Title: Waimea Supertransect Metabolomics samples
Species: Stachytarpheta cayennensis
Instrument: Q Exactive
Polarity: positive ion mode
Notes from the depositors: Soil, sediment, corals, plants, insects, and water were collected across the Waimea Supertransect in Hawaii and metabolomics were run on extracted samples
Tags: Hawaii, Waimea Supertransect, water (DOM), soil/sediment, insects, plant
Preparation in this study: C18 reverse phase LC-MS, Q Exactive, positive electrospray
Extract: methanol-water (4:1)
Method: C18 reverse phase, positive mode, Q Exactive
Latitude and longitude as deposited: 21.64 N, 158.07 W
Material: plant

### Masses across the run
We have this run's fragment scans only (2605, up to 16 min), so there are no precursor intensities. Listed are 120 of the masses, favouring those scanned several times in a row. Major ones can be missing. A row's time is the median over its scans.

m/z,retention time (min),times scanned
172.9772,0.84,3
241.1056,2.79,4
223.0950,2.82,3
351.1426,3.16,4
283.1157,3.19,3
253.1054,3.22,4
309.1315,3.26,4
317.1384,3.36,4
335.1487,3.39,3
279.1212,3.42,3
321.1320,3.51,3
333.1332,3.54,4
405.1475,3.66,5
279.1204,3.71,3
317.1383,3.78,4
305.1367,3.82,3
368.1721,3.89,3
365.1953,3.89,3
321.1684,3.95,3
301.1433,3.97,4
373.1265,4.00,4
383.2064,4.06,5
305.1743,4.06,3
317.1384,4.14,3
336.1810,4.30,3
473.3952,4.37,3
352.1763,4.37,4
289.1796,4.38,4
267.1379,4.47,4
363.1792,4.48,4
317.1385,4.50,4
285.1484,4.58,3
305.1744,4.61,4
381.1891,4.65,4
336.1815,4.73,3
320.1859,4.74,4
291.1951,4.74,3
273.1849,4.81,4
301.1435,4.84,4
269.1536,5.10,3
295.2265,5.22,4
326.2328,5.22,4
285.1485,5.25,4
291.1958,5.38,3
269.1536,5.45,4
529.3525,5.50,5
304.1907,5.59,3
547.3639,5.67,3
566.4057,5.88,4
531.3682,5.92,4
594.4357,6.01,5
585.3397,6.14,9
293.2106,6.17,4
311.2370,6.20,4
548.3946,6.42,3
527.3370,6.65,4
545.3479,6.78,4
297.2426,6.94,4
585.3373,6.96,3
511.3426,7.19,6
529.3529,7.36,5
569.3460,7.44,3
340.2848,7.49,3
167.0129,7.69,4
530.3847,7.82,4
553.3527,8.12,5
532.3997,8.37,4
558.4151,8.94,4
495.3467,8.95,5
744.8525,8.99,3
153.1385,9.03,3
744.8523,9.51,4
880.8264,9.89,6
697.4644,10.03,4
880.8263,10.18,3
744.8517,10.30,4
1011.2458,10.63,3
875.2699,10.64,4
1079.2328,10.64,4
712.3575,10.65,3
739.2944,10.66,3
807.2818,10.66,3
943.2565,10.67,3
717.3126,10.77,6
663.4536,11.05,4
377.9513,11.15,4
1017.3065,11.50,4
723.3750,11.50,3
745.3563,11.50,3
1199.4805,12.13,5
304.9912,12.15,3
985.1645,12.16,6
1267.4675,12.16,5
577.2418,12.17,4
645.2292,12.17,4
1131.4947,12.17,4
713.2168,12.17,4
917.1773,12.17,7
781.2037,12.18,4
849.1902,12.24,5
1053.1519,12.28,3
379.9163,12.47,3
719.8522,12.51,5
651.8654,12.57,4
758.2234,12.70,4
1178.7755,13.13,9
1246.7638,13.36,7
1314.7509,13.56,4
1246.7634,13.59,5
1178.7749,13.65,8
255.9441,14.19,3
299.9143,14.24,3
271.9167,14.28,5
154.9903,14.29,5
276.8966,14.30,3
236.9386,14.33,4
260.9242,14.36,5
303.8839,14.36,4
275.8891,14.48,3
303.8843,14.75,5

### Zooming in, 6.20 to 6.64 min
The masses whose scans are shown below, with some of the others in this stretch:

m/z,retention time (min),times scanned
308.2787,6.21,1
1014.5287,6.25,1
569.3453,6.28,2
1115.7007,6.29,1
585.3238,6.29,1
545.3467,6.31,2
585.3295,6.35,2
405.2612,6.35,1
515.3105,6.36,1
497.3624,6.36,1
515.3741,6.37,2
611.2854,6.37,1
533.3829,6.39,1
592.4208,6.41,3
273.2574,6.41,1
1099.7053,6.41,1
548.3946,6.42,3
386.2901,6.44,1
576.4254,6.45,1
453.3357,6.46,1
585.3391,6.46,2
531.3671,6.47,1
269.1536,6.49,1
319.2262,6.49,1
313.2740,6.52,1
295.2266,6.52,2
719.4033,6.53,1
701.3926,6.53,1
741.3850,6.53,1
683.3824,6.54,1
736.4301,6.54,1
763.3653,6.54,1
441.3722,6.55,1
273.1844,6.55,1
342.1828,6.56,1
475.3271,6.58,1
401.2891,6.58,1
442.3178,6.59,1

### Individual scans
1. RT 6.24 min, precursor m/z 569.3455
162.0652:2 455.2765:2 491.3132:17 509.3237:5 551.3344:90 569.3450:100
Ion formula probably C32H50NaO7+. Estimated probability 0.88.
Assigned peaks:
- 491.3132 = C30H44NaO4+ loss of C2H6O3
- 509.3237 = C30H46NaO5+ loss of C2H4O2
- 551.3344 = C32H48NaO6+ loss of H2O
- 569.3450 = C32H50NaO7+ precursor

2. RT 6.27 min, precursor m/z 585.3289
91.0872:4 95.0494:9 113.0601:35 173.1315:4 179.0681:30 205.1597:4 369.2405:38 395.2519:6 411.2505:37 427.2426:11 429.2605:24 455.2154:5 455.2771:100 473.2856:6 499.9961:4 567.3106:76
Low-mass fragments fit 113.0601 C6H9O2+, 95.0494 C6H7O+.

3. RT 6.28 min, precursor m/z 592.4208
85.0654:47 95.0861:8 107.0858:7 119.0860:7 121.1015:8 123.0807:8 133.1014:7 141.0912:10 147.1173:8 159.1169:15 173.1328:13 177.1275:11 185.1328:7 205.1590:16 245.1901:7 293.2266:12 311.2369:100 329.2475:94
C34H58NO7+; most likely C34H54O7 as [M+NH4]+. No structure assigned. Estimated probability 0.85.
Assigned peaks:
- 85.0654 = C5H9O+
- 95.0861 = C7H11+
- 107.0858 = C8H11+
- 119.0860 = C9H11+
- 121.1015 = C9H13+
- 123.0807 = C8H11O+
- 133.1014 = C10H13+
- 141.0912 = C8H13O2+
- 147.1173 = C11H15+
- 159.1169 = C12H15+
- 173.1328 = C13H17+
- 177.1275 = C12H17O+
- 185.1328 = C14H17+
- 205.1590 = C14H21O+
- 245.1901 = C17H25O+
- 293.2266 = C22H29+
- 311.2369 = C22H31O+
- 329.2475 = C22H33O2+

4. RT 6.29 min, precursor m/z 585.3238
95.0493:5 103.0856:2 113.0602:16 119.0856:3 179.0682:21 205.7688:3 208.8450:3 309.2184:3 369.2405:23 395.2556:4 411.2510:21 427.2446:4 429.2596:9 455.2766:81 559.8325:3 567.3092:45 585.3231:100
Low-mass fragments fit 113.0602 C6H9O2+, 95.0493 C6H7O+.

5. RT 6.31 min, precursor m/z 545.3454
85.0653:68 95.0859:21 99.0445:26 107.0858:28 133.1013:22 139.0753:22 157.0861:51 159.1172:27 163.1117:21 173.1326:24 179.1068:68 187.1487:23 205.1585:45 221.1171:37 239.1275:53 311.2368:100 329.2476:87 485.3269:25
The ion is C32H49O7+. Estimated probability 0.98.
Assigned peaks:
- 85.0653 = C5H9O+
- 95.0859 = C7H11+
- 99.0445 = C5H7O2+
- 107.0858 = C8H11+
- 133.1013 = C10H13+
- 139.0753 = C8H11O2+
- 157.0861 = C8H13O3+
- 159.1172 = C12H15+
- 163.1117 = C11H15O+
- 173.1326 = C13H17+
- 179.1068 = C11H15O2+
- 187.1487 = C14H19+
- 205.1585 = C14H21O+
- 221.1171 = C13H17O3+
- 239.1275 = C13H19O4+
- 311.2368 = C22H31O+
- 329.2476 = C22H33O2+
- 485.3269 = C30H45O5+ loss of C2H4O2

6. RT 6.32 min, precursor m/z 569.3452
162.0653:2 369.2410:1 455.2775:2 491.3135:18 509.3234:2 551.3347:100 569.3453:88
Ion formula probably C32H50NaO7+. Estimated probability 0.88.
Assigned peaks:
- 491.3135 = C30H44NaO4+ loss of C2H6O3
- 551.3347 = C32H48NaO6+ loss of H2O
- 569.3453 = C32H50NaO7+ precursor

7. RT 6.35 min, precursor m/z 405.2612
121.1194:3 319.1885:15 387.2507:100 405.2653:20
C22H38NaO5+; most likely C22H38O5 as [M+Na]+. No structure assigned. Estimated probability 0.71.
Candidates for C22H38O5 [M+Na]+, with the chance of each:
- misoprostol, CCCCC(C)(O)CC=CC1C(O)CC(=O)C1CCCCCCC(=O)OC, p=0.36
- 15(R)-15-methyl Prostaglandin F2-alpha methyl ester, CCCCCC(C)(O)C=CC1C(O)CC(O)C1CC=CCCCC(=O)OC, p=0.04
- not listed, p=0.60
Assigned peaks:
- 319.1885 = C17H28NaO4+ loss of C5H10O
- 387.2507 = C22H36NaO4+ loss of H2O
- 405.2653 = C22H38NaO5+ precursor

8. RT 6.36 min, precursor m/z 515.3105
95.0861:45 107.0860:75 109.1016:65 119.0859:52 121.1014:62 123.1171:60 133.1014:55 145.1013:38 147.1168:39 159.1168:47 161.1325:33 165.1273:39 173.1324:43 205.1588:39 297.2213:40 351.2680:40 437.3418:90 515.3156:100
Low-mass fragments fit 173.1324 C13H17+, 161.1325 C12H17+, 159.1168 C12H15+, 147.1168 C11H15+, 145.1013 C11H13+, 133.1014 C10H13+, 123.1171 C9H15+, 121.1014 C9H13+, 119.0859 C9H11+, 109.1016 C8H13+, 107.0860 C8H11+, 95.0861 C7H11+.

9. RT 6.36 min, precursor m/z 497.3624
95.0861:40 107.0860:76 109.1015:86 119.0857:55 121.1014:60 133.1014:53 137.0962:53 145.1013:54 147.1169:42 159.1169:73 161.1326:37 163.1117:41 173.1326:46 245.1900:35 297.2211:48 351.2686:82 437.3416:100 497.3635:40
The ion is C32H49O4+. Estimated probability 1.00. Class: Prenol lipids.
Assigned peaks:
- 95.0861 = C7H11+
- 107.0860 = C8H11+
- 109.1015 = C8H13+
- 119.0857 = C9H11+
- 121.1014 = C9H13+
- 133.1014 = C10H13+
- 137.0962 = C9H13O+
- 145.1013 = C11H13+
- 147.1169 = C11H15+
- 159.1169 = C12H15+
- 161.1326 = C12H17+
- 163.1117 = C11H15O+
- 173.1326 = C13H17+
- 245.1900 = C17H25O+
- 297.2211 = C21H29O+
- 351.2686 = C25H35O+
- 437.3416 = C30H45O2+ loss of C2H4O2
- 497.3635 = C32H49O4+ precursor

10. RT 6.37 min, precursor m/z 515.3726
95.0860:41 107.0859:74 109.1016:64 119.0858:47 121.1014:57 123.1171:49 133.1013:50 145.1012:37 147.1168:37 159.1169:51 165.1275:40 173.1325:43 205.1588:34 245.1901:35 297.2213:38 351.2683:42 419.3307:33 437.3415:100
C32H51O5+; most likely C32H50O5 as [M+H]+. No structure assigned. Estimated probability 0.78.
Assigned peaks:
- 95.0860 = C7H11+
- 107.0859 = C8H11+
- 109.1016 = C8H13+
- 119.0858 = C9H11+
- 121.1014 = C9H13+
- 123.1171 = C9H15+
- 133.1013 = C10H13+
- 145.1012 = C11H13+
- 147.1168 = C11H15+
- 159.1169 = C12H15+
- 165.1275 = C11H17O+
- 173.1325 = C13H17+
- 205.1588 = C14H21O+
- 245.1901 = C17H25O+
- 297.2213 = C21H29O+
- 351.2683 = C25H35O+
- 419.3307 = C30H43O+
- 437.3415 = C30H45O2+ loss of C2H6O3

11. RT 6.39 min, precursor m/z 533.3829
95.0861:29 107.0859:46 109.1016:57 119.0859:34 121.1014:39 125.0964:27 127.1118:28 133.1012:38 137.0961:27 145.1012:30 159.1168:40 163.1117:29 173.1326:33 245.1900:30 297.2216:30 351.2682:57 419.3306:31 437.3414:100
Ion formula probably C32H53O6+. Estimated probability 0.83.
Candidates for C32H52O6 [M+H]+, with the chance of each:
- CC(=O)OC(C1CC(C)C2C(O1)C(O)C1(C)C3CCC4C(C)(C)C(O)CCC45CC35CCC21C)C(C)(C)O, p=0.14
- not listed, p=0.86
Assigned peaks:
- 95.0861 = C7H11+
- 107.0859 = C8H11+
- 109.1016 = C8H13+
- 119.0859 = C9H11+
- 121.1014 = C9H13+
- 125.0964 = C8H13O+
- 127.1118 = C8H15O+
- 133.1012 = C10H13+
- 137.0961 = C9H13O+
- 145.1012 = C11H13+
- 159.1168 = C12H15+
- 163.1117 = C11H15O+
- 173.1326 = C13H17+
- 245.1900 = C17H25O+
- 297.2216 = C21H29O+
- 419.3306 = C30H43O+
- 437.3414 = C30H45O2+

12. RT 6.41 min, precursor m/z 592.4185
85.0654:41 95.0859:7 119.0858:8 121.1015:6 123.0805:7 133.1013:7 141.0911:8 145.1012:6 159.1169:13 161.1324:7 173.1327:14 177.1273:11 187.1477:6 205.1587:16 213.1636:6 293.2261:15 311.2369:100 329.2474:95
C34H58NO7+; most likely C34H54O7 as [M+NH4]+. No structure assigned. Estimated probability 0.85.
Assigned peaks:
- 85.0654 = C5H9O+
- 95.0859 = C7H11+
- 119.0858 = C9H11+
- 121.1015 = C9H13+
- 123.0805 = C8H11O+
- 133.1013 = C10H13+
- 141.0911 = C8H13O2+
- 145.1012 = C11H13+
- 159.1169 = C12H15+
- 161.1324 = C12H17+
- 173.1327 = C13H17+
- 177.1273 = C12H17O+
- 187.1477 = C14H19+
- 205.1587 = C14H21O+
- 213.1636 = C16H21+
- 293.2261 = C22H29+
- 311.2369 = C22H31O+
- 329.2474 = C22H33O2+

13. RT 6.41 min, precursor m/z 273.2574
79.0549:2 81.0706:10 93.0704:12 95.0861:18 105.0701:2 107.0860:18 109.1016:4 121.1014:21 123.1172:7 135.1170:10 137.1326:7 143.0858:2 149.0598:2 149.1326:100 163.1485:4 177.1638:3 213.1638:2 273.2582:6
The ion is C20H33+. Estimated probability 1.00.
Assigned peaks:
- 81.0706 = C6H9+
- 93.0704 = C7H9+
- 95.0861 = C7H11+
- 107.0860 = C8H11+
- 121.1014 = C9H13+
- 123.1172 = C9H15+
- 135.1170 = C10H15+
- 137.1326 = C10H17+
- 149.1326 = C11H17+
- 163.1485 = C12H19+
- 273.2582 = C20H33+ precursor

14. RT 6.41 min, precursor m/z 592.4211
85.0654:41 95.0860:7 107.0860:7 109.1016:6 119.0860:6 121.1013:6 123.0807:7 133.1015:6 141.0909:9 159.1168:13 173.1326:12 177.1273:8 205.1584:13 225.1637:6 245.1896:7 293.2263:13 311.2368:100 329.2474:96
C34H58NO7+; most likely C34H54O7 as [M+NH4]+. No structure assigned. Estimated probability 0.85.
Assigned peaks:
- 85.0654 = C5H9O+
- 95.0860 = C7H11+
- 107.0860 = C8H11+
- 109.1016 = C8H13+
- 119.0860 = C9H11+
- 121.1013 = C9H13+
- 123.0807 = C8H11O+
- 133.1015 = C10H13+
- 141.0909 = C8H13O2+
- 159.1168 = C12H15+
- 173.1326 = C13H17+
- 177.1273 = C12H17O+
- 205.1584 = C14H21O+
- 225.1637 = C17H21+
- 245.1896 = C17H25O+
- 293.2263 = C22H29+
- 311.2368 = C22H31O+
- 329.2474 = C22H33O2+

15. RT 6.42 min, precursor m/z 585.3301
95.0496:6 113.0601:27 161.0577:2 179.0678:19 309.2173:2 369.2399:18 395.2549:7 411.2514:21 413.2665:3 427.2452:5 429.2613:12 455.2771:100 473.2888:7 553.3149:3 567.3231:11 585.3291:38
Low-mass fragments fit 113.0601 C6H9O2+, 95.0496 C6H7O+.

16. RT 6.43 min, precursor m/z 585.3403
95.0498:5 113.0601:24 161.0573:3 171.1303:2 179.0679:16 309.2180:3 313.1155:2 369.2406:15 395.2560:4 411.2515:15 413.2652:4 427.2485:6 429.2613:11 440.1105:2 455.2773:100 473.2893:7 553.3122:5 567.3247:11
Ion formula probably C32H50NaO8+. Estimated probability 0.51.
Assigned peaks:
- 95.0498 = C6H7O+
- 113.0601 = C6H9O2+
- 179.0679 = C8H12NaO3+
- 369.2406 = C22H34NaO3+
- 411.2515 = C24H36NaO4+
- 427.2485 = C26H35O5+
- 429.2613 = C24H38NaO5+
- 455.2773 = C26H40NaO5+
- 553.3122 = C31H46NaO7+ loss of CH4O

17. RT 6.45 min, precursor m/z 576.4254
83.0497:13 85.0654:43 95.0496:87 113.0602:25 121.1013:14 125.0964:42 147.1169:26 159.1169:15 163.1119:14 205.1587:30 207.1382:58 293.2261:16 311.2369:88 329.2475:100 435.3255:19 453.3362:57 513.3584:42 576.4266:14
C34H58NO6+; most likely C34H54O6 as [M+NH4]+. No structure assigned. Estimated probability 0.85.
Assigned peaks:
- 83.0497 = C5H7O+
- 85.0654 = C5H9O+
- 95.0496 = C6H7O+
- 113.0602 = C6H9O2+
- 121.1013 = C9H13+
- 125.0964 = C8H13O+
- 147.1169 = C11H15+
- 159.1169 = C12H15+
- 163.1119 = C11H15O+
- 205.1587 = C14H21O+
- 207.1382 = C13H19O2+
- 293.2261 = C22H29+
- 311.2369 = C22H31O+
- 329.2475 = C22H33O2+
- 513.3584 = C32H49O5+
- 576.4266 = C34H58NO6+ precursor

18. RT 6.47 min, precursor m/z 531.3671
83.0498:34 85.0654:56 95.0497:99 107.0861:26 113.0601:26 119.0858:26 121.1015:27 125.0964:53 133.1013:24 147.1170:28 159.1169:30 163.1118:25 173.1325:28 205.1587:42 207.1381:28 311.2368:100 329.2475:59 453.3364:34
Ion formula probably C32H51O6+. Estimated probability 0.77.
Assigned peaks:
- 83.0498 = C5H7O+
- 85.0654 = C5H9O+
- 95.0497 = C6H7O+
- 107.0861 = C8H11+
- 113.0601 = C6H9O2+
- 119.0858 = C9H11+
- 121.1015 = C9H13+
- 125.0964 = C8H13O+
- 133.1013 = C10H13+
- 147.1170 = C11H15+
- 159.1169 = C12H15+
- 163.1118 = C11H15O+
- 173.1325 = C13H17+
- 205.1587 = C14H21O+
- 207.1381 = C13H19O2+
- 311.2368 = C22H31O+
- 329.2475 = C22H33O2+
- 453.3364 = C30H45O3+ loss of C2H6O3

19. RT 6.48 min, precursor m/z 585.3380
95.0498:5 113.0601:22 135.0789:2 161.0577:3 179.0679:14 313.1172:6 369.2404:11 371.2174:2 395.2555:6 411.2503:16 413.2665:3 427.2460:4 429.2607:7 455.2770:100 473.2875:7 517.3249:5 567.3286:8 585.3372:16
Ion formula probably C32H50NaO8+. Estimated probability 0.51.
Assigned peaks:
- 95.0498 = C6H7O+
- 113.0601 = C6H9O2+
- 179.0679 = C8H12NaO3+
- 369.2404 = C22H34NaO3+
- 395.2555 = C24H36NaO3+
- 411.2503 = C24H36NaO4+
- 429.2607 = C24H38NaO5+
- 455.2770 = C26H40NaO5+
- 473.2875 = C26H42NaO6+
- 567.3286 = C32H48NaO7+ loss of H2O
- 585.3372 = C32H50NaO8+ precursor

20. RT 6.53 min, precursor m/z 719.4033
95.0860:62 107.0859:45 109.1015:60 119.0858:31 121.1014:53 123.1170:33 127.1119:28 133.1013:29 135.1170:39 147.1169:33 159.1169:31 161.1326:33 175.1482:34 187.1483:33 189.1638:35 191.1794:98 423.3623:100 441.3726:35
Ion formula probably C36H63O12S+. Estimated probability 0.66.
Assigned peaks:
- 95.0860 = C7H11+
- 107.0859 = C8H11+
- 109.1015 = C8H13+
- 119.0858 = C9H11+
- 121.1014 = C9H13+
- 123.1170 = C9H15+
- 127.1119 = C8H15O+
- 133.1013 = C10H13+
- 135.1170 = C10H15+
- 147.1169 = C11H15+
- 159.1169 = C12H15+
- 161.1326 = C12H17+
- 175.1482 = C13H19+
- 187.1483 = C14H19+
- 189.1638 = C14H21+
- 191.1794 = C14H23+
- 423.3623 = C30H47O+
- 441.3726 = C30H49O2+

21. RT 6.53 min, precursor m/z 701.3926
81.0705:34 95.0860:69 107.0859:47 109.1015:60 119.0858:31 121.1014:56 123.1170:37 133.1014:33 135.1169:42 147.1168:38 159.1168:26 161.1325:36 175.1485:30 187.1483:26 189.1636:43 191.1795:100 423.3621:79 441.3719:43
Low-mass fragments fit 161.1325 C12H17+, 159.1168 C12H15+, 147.1168 C11H15+, 135.1169 C10H15+, 133.1014 C10H13+, 123.1170 C9H15+, 121.1014 C9H13+, 119.0858 C9H11+, 109.1015 C8H13+, 107.0859 C8H11+, 95.0860 C7H11+, 81.0705 C6H9+. Candidate ion formulas, none certain: C36H61O11S+ 0.19; C39H57O11+ 0.14.

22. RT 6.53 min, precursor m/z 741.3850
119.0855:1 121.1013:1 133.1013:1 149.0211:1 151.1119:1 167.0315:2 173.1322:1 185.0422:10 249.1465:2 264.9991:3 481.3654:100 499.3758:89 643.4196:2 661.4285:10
Ion formula probably C36H62NaO12S+. Estimated probability 0.80.
Assigned peaks:
- 481.3654 = C30H50NaO3+
- 499.3758 = C30H52NaO4+
- 661.4285 = C36H62NaO9+ loss of SO3

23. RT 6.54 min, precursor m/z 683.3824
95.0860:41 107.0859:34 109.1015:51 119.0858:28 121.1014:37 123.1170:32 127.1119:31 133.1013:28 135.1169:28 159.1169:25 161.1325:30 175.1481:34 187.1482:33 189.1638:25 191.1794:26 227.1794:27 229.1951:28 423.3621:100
Low-mass fragments fit 161.1325 C12H17+, 159.1169 C12H15+, 135.1169 C10H15+, 133.1013 C10H13+, 127.1119 C8H15O+, 123.1170 C9H15+, 121.1014 C9H13+, 119.0858 C9H11+, 109.1015 C8H13+, 107.0859 C8H11+, 95.0860 C7H11+. Candidate ion formulas, none certain: C32H59O15+ 0.24.

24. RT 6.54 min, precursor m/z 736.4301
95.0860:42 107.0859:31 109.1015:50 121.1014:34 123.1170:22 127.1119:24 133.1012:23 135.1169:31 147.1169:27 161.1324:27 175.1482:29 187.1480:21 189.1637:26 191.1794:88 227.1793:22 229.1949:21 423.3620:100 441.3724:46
Ion formula probably C36H66NO12S+. Estimated probability 0.57.
Assigned peaks:
- 95.0860 = C7H11+
- 107.0859 = C8H11+
- 109.1015 = C8H13+
- 121.1014 = C9H13+
- 123.1170 = C9H15+
- 127.1119 = C8H15O+
- 133.1012 = C10H13+
- 135.1169 = C10H15+
- 147.1169 = C11H15+
- 161.1324 = C12H17+
- 175.1482 = C13H19+
- 187.1480 = C14H19+
- 189.1637 = C14H21+
- 191.1794 = C14H23+
- 227.1793 = C17H23+
- 229.1949 = C17H25+
- 441.3724 = C30H49O2+

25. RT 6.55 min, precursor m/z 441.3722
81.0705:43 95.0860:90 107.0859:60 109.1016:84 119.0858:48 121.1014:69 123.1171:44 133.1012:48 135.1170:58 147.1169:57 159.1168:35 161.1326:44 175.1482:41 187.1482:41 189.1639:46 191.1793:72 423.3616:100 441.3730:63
The ion is C30H49O2+. Estimated probability 1.00. Class: Prenol lipids.
Assigned peaks:
- 81.0705 = C6H9+
- 95.0860 = C7H11+
- 107.0859 = C8H11+
- 109.1016 = C8H13+
- 119.0858 = C9H11+
- 121.1014 = C9H13+
- 123.1171 = C9H15+
- 133.1012 = C10H13+
- 135.1170 = C10H15+
- 147.1169 = C11H15+
- 159.1168 = C12H15+
- 161.1326 = C12H17+
- 175.1482 = C13H19+
- 187.1482 = C14H19+
- 189.1639 = C14H21+
- 191.1793 = C14H23+
- 423.3616 = C30H47O+ loss of H2O
- 441.3730 = C30H49O2+ precursor

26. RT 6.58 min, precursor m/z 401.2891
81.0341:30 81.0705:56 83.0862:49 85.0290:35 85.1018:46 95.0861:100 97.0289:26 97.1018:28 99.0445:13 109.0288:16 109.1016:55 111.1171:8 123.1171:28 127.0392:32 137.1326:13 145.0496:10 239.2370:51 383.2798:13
The ion is C22H41O6+. Estimated probability 1.00.
Assigned peaks:
- 81.0341 = C5H5O+
- 81.0705 = C6H9+
- 83.0862 = C6H11+
- 85.0290 = C4H5O2+
- 85.1018 = C6H13+
- 95.0861 = C7H11+
- 97.0289 = C5H5O2+
- 97.1018 = C7H13+
- 99.0445 = C5H7O2+
- 109.0288 = C6H5O2+
- 109.1016 = C8H13+
- 111.1171 = C8H15+
- 123.1171 = C9H15+
- 127.0392 = C6H7O3+
- 137.1326 = C10H17+
- 145.0496 = C6H9O4+
- 239.2370 = C16H31O+
- 383.2798 = C22H39O5+ loss of H2O

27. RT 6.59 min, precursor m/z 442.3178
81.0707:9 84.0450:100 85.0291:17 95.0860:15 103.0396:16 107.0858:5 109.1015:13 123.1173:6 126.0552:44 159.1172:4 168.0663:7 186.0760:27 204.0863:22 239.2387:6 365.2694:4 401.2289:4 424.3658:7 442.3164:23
The ion is C24H44NO6+. Estimated probability 1.00.
Candidates, with the chance of each:
- CCCCCCCCCCCCCCCC(=O)N(C(C)=O)C1C(O)OC(CO)C(O)C1O as [M+H-H2O]+ (in silico), p=0.10
- CCCCCCCCCCCCCCCC(=O)OCC(O)COC(=O)C1CCC(=O)N1 as [M+H]+, p=0.03
- not listed, p=0.87
Assigned peaks:
- 81.0707 = C6H9+
- 84.0450 = C4H6NO+
- 85.0291 = C4H5O2+
- 95.0860 = C7H11+
- 103.0396 = C4H7O3+
- 107.0858 = C8H11+
- 109.1015 = C8H13+
- 123.1173 = C9H15+
- 126.0552 = C6H8NO2+
- 168.0663 = C8H10NO3+
- 186.0760 = C8H12NO4+
- 204.0863 = C8H14NO5+
- 365.2694 = C22H37O4+ loss of C2H7NO2
- 442.3164 = C24H44NO6+ precursor

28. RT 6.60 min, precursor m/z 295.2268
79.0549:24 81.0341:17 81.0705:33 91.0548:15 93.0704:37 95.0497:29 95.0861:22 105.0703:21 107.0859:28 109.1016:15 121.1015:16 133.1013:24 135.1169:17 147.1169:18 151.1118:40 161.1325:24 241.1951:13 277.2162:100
A weak lead: FA 18:3;O, C18H30O3, [M+H]+. Estimated probability 0.55.
Assigned peaks:
- 79.0549 = C6H7+
- 81.0341 = C5H5O+
- 81.0705 = C6H9+
- 91.0548 = C7H7+
- 93.0704 = C7H9+
- 95.0497 = C6H7O+
- 95.0861 = C7H11+
- 105.0703 = C8H9+
- 107.0859 = C8H11+
- 109.1016 = C8H13+
- 121.1015 = C9H13+
- 133.1013 = C10H13+
- 135.1169 = C10H15+
- 147.1169 = C11H15+
- 151.1118 = C10H15O+
- 161.1325 = C12H17+
- 241.1951 = C18H25+ loss of 3 H2O
- 277.2162 = C18H29O2+ loss of H2O

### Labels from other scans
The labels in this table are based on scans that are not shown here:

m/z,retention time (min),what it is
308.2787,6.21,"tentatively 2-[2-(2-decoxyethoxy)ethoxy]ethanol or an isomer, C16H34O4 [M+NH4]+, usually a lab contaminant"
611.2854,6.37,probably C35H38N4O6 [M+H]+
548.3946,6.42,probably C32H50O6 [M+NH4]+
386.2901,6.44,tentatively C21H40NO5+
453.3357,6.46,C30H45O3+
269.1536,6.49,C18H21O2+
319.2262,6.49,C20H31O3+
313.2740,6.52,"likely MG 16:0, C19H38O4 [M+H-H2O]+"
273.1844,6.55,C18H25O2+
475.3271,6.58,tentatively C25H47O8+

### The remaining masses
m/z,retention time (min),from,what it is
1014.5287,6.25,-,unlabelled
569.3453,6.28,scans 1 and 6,tentatively C32H50NaO7+
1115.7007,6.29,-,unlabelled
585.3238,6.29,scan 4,unlabelled
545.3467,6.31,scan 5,C32H49O7+
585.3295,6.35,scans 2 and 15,unlabelled
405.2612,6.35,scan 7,probably C22H38O5 [M+Na]+
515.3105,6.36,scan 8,unlabelled
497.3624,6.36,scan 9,C32H49O4+
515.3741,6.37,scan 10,probably C32H50O5 [M+H]+
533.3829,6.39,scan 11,tentatively C32H53O6+
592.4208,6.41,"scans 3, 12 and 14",probably C34H54O7 [M+NH4]+
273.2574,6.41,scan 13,C20H33+
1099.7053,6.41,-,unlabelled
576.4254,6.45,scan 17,probably C34H54O6 [M+NH4]+
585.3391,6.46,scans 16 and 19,tentatively C32H50NaO8+
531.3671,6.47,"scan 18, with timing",probably [M+H]+ of the molecule that gives 548.3946 (C32H50O6)
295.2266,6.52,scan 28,"tentatively FA 18:3;O, C18H30O3 [M+H]+"
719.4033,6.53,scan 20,tentatively C36H63O12S+
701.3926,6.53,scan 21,unlabelled
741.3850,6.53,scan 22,tentatively C36H62NaO12S+
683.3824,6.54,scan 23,unlabelled
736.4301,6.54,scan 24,tentatively C36H66NO12S+
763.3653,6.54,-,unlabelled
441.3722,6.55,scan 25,C30H49O2+
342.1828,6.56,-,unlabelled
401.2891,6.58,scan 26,C22H41O6+
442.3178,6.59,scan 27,C24H44NO6+

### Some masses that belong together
- At 6.42 min, 2 masses probably come from one molecule, C32H50O6: 548.3946 [M+NH4]+ and 531.3671 [M+H]+.